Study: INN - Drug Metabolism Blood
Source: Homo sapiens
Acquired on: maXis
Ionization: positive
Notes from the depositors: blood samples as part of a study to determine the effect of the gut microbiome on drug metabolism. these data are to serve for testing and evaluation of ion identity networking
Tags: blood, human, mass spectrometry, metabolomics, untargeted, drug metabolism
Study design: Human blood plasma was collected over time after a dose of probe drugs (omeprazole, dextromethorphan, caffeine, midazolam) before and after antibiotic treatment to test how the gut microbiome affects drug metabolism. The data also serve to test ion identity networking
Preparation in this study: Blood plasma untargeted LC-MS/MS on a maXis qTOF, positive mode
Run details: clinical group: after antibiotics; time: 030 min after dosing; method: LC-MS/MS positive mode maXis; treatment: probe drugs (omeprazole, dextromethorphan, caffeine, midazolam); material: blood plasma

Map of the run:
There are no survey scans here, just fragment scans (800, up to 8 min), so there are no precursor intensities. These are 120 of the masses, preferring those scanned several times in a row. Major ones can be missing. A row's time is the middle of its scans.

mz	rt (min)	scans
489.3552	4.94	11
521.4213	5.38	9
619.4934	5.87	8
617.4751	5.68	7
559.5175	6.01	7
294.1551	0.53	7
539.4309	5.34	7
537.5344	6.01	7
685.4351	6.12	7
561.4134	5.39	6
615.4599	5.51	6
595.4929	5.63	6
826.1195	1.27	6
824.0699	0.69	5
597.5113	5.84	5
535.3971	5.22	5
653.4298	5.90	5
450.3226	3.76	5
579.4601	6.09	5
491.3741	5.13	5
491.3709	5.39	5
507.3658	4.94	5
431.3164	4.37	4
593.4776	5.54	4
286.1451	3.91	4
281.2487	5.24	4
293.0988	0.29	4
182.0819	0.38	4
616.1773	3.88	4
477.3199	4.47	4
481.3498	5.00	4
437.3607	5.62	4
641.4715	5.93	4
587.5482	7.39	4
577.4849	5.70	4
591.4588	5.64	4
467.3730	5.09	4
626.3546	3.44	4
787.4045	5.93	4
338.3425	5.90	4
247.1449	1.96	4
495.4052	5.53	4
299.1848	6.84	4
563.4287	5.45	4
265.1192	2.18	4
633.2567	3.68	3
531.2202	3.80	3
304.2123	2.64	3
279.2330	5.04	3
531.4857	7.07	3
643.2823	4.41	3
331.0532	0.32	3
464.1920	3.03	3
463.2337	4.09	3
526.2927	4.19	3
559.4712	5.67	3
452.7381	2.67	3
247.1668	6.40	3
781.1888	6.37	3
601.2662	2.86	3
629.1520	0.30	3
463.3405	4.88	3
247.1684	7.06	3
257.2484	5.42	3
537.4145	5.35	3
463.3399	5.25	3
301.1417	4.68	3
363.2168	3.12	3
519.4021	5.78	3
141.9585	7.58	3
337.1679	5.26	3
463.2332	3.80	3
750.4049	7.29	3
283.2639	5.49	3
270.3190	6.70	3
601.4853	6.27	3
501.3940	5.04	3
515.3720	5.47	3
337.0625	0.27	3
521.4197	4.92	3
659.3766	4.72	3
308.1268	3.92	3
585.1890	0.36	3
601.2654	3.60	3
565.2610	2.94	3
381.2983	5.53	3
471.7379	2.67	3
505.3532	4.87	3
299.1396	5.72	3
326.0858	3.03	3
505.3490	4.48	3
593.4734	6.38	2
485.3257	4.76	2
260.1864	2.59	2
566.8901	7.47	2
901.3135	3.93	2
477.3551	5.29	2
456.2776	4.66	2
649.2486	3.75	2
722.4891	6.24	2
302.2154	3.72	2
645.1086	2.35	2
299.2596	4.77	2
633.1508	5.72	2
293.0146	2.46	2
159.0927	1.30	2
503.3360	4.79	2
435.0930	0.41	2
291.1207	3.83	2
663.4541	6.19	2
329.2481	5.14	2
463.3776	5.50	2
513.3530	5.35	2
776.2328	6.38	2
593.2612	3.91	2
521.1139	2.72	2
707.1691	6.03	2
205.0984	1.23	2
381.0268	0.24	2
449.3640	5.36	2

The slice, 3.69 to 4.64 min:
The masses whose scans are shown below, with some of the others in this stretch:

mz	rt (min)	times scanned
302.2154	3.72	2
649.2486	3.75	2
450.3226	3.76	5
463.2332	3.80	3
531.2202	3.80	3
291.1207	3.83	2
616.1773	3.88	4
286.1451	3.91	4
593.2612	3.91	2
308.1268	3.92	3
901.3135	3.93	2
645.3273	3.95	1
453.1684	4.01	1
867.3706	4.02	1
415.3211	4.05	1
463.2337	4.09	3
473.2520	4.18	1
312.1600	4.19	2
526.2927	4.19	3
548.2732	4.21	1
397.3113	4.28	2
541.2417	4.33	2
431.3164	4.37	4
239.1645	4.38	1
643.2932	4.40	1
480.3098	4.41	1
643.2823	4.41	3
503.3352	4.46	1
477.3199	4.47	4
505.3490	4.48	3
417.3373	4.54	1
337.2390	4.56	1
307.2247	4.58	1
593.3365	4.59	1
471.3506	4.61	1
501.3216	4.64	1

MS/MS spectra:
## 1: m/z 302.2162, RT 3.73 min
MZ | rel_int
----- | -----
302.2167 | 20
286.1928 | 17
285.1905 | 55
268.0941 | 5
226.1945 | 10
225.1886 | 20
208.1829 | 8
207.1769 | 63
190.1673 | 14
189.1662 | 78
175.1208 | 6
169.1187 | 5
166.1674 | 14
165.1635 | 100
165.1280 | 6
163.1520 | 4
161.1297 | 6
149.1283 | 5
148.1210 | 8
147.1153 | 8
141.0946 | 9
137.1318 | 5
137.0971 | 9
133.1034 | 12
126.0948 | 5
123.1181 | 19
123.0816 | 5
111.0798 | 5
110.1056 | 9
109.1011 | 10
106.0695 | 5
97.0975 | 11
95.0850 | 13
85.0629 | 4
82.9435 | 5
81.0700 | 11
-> The ion is C16H32NO2S+.
Annotated peaks:
- 81.0700 C6H9+
- 95.0850 C7H11+
- 106.0695 C4H12NS+
- 109.1011 C8H13+
- 111.0798 C7H11O+
- 123.0816 C8H11O+
- 123.1181 C9H15+
- 133.1034 C7H17S+
- 137.0971 C9H13O+
- 137.1318 C10H17+
- 147.1153 C11H15+
- 165.1280 C11H17O+
- 165.1635 C12H21+
- 189.1662 C11H25S+
- 285.1905 C16H29O2S+ loss of NH3
- 302.2167 C16H32NO2S+ precursor

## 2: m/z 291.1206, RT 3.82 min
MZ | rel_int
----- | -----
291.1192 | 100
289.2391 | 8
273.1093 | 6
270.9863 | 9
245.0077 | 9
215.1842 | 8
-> The ion is C14H20NaO5+. This ion alone may not settle the call.

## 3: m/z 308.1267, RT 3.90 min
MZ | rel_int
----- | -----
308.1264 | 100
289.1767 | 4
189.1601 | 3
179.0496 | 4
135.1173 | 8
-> Likely Piperine, O=C(C=CC=Cc1ccc2c(c1)OCO2)N1CCCCC1 (C17H19NO3, [M+Na]+). Class: Benzodioxoles. This ion alone may not settle the call.
Annotated peaks:
- 135.1173 C10H15+
- 179.0496 C13H7O+
- 308.1264 C17H19NNaO3+ precursor

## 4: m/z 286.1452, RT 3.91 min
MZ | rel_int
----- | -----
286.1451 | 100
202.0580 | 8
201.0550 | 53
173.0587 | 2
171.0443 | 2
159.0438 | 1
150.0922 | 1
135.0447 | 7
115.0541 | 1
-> Elutes with scan 3, and the two masses fit one molecule, C17H19NO3, as [M+Na]+ there and [M+H]+ here. Level 2: Piperine | C17H19NO3 | [M+H]+ | O=C(C=CC=Cc1ccc2c(c1)OCO2)N1CCCCC1. Belongs to Alkaloids and derivatives.
Annotated peaks:
- 115.0541 C9H7+
- 135.0447 C8H7O2+
- 150.0922 C9H12NO+
- 159.0438 C10H7O2+
- 171.0443 C11H7O2+
- 173.0587 C11H9O2+ (piece *C=CC=Cc1ccc2c(c1)OCO2)
- 201.0550 C12H9O3+ (piece *C(=O)C=CC=Cc1ccc2c(c1)OCO2)
- 286.1451 C17H20NO3+ precursor

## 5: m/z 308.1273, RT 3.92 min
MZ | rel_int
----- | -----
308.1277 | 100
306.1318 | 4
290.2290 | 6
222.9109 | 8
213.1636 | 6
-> The ion is C17H19NNaO3+. This ion alone may not settle the call.

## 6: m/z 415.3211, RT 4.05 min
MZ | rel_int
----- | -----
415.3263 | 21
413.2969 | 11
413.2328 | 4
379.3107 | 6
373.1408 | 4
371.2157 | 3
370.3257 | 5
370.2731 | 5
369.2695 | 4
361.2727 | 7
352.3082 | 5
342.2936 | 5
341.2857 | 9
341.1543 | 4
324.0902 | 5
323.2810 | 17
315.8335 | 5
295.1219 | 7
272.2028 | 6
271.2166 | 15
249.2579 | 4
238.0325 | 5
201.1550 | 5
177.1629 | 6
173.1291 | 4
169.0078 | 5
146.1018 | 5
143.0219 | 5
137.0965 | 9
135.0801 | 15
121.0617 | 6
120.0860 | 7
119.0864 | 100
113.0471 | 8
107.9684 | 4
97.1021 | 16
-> Ion formula probably C27H43O3+.
Annotated peaks:
- 97.1021 C7H13+
- 119.0864 C9H11+
- 135.0801 C9H11O+
- 137.0965 C9H13O+
- 177.1629 C13H21+
- 341.2857 C24H37O+ loss of C3H6O2
- 361.2727 C23H37O3+ loss of C4H6

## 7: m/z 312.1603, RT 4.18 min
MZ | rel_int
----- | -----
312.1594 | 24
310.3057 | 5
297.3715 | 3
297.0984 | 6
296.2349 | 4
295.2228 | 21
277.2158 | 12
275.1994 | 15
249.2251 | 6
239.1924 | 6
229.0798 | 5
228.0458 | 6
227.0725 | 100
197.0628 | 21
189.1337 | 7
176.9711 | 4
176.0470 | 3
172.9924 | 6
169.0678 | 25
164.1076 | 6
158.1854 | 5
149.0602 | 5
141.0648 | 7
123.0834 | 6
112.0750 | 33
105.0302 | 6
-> Ion formula probably C19H22NO3+.

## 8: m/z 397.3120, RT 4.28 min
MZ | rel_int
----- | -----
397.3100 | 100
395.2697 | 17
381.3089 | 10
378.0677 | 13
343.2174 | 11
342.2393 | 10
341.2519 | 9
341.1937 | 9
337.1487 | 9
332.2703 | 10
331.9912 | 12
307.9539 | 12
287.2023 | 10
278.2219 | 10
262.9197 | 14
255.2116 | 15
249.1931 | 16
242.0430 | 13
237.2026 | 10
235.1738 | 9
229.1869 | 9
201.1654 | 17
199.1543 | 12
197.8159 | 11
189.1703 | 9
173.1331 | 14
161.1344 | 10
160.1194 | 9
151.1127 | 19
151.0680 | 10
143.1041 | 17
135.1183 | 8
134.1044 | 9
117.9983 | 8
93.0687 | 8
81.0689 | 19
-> Ion formula probably C27H41O2+. A better scan would help confirm this.

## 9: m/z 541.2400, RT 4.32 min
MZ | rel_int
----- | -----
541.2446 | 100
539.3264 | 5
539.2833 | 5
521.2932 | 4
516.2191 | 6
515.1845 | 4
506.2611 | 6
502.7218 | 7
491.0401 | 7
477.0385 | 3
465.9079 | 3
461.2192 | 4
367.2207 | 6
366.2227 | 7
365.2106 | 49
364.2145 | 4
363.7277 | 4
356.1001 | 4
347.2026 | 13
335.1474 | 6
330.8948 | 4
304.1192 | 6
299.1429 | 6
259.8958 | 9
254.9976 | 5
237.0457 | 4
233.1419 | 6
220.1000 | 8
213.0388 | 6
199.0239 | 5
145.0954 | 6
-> Ion formula probably C28H38NaO9+.

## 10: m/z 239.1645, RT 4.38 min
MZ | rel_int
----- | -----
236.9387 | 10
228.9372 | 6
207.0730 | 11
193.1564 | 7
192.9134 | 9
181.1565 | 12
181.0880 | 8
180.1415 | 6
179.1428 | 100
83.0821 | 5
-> Mass differences fit C2H4O2 to 179.1428. Candidate ion formulas, none certain: C14H23O3+, score 0.55. If right, neutral C14H22O3, [M+H]+. If C14H23O3+: assigned product ions: 181.0880 C10H13O3+, 179.1428 C12H19O+.

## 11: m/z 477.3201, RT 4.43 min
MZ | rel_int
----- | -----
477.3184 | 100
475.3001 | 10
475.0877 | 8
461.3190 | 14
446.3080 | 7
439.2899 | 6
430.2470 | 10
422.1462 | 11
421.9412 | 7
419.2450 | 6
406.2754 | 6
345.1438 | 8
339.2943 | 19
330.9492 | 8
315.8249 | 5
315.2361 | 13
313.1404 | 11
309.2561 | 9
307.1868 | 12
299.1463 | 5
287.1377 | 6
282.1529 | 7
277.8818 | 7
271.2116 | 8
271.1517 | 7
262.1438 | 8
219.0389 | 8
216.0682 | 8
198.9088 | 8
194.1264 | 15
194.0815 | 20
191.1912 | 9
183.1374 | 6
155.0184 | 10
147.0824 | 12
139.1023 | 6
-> Ion formula probably C28H45O6+. This ion alone may not settle the call.

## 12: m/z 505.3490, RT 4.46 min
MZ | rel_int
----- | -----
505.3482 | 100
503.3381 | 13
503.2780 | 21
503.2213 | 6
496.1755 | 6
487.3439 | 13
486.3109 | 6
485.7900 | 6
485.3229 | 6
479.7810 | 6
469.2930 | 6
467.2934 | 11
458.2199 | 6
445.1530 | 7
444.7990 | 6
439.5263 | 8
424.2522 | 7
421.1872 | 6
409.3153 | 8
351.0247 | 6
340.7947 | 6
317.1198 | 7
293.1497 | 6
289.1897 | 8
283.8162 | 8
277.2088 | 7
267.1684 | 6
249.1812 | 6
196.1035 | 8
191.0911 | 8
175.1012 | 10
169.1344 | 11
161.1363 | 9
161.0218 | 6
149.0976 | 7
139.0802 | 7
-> Ion formula probably C28H50NaO6+. A better scan would help confirm this.

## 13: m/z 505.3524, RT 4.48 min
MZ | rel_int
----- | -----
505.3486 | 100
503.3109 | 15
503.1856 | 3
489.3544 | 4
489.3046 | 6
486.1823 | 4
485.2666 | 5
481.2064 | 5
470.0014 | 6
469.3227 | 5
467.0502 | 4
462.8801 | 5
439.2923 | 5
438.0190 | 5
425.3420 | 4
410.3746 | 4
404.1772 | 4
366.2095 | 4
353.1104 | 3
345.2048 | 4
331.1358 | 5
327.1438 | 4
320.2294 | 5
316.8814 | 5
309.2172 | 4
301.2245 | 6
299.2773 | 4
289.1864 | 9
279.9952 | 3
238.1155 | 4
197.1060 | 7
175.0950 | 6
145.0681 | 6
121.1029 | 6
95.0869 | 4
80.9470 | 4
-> Ion formula probably C30H49O6+.

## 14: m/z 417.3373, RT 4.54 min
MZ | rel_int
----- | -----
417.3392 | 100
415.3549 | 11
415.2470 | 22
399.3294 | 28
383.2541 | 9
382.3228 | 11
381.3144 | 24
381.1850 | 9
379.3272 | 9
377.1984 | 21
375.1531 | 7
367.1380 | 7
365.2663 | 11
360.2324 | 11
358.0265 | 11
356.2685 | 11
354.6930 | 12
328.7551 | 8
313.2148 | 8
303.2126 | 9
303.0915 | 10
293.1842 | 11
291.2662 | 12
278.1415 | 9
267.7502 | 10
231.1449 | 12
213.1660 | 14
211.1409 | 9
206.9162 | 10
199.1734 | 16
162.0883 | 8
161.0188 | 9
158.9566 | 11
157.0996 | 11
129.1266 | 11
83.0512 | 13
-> Ion formula probably C27H45O3+.

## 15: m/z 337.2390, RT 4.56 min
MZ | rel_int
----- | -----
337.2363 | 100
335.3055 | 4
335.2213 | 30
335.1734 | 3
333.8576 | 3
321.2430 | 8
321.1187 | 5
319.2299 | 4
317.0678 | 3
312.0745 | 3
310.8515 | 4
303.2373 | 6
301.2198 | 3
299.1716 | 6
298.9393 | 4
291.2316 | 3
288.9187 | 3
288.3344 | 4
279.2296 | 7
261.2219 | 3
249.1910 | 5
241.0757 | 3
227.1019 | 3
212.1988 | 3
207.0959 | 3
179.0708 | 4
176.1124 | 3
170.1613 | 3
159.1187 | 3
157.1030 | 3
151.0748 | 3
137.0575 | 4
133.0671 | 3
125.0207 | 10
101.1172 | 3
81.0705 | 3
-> Ion formula probably C20H33O4+. This ion alone may not settle the call.

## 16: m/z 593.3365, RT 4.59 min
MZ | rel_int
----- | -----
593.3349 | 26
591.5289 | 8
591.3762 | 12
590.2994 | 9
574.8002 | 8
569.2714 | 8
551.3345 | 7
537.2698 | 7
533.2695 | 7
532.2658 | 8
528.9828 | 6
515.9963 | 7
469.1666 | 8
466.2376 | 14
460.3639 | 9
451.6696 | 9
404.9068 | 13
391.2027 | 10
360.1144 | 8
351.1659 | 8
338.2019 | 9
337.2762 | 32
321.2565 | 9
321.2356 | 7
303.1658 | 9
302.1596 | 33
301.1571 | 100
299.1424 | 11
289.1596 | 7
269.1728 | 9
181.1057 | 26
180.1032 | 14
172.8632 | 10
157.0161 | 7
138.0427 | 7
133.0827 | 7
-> Ion formula probably C33H45N4O6+. A better scan would help confirm this.
Annotated peaks:
- 180.1032 C10H14NO2+
- 289.1596 C21H21O+
- 351.1659 C16H23N4O5+
- 391.2027 C24H27N2O3+
- 532.2658 C32H38NO6+ loss of CH7N3
- 533.2695 C31H37N2O6+ loss of C2H8N2
- 537.2698 C29H37N4O6+ loss of C4H8
- 593.3349 C33H45N4O6+ precursor

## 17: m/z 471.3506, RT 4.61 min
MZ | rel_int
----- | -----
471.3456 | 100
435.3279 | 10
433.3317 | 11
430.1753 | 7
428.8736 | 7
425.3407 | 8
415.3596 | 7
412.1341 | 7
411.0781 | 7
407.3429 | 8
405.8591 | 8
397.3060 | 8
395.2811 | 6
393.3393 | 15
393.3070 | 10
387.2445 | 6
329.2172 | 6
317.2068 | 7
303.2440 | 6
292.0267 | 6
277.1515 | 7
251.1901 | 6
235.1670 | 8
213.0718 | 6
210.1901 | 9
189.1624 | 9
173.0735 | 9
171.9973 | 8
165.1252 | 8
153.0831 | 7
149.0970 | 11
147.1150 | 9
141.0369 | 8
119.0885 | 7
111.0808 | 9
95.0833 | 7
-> Ion formula probably C30H47O4+.

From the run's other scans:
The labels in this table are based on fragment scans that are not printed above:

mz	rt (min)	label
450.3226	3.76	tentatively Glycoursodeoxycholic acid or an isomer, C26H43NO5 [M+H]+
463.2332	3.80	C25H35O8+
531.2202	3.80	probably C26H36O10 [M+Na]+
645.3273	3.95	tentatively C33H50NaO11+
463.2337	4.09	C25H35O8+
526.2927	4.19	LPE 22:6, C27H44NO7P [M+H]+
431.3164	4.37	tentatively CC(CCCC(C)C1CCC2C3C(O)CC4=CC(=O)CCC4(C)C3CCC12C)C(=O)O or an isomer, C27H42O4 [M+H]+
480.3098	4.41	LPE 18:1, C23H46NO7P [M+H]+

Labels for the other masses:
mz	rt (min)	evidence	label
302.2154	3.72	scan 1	C16H32NO2S+
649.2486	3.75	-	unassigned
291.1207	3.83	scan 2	probably C14H20NaO5+
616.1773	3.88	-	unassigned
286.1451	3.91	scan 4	putatively Piperine, C17H19NO3 [M+H]+
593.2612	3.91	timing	probably [2M+Na]+ of the molecule that gives 286.1451 (putatively Piperine)
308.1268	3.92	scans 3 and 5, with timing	probably [M+Na]+ of the molecule that gives 286.1451 (putatively Piperine)
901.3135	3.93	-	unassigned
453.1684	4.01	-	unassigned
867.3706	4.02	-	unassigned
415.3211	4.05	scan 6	tentatively C27H43O3+
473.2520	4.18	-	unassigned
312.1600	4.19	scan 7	tentatively C19H22NO3+
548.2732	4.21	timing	probably [M+Na]+ of the molecule that gives 526.2927 (LPE 22:6)
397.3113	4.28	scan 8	tentatively C27H41O2+
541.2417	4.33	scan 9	tentatively C28H38NaO9+
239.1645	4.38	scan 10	unassigned
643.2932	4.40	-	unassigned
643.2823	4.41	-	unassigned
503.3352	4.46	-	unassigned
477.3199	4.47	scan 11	tentatively C28H45O6+
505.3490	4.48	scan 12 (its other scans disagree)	tentatively C28H50NaO6+
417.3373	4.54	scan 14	tentatively C27H45O3+
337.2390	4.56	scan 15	tentatively C20H33O4+
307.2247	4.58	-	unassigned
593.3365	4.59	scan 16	tentatively C33H45N4O6+
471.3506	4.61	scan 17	tentatively C30H47O4+
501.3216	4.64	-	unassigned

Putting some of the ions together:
- At 3.91 min, 3 masses probably come from one molecule, putatively Piperine (C17H19NO3): 286.1451 [M+H]+, 308.1268 [M+Na]+ and 593.2612 [2M+Na]+.
- At 4.19 min, 2 masses probably come from one molecule, LPE 22:6 (C27H44NO7P): 526.2927 [M+H]+ and 548.2732 [M+Na]+.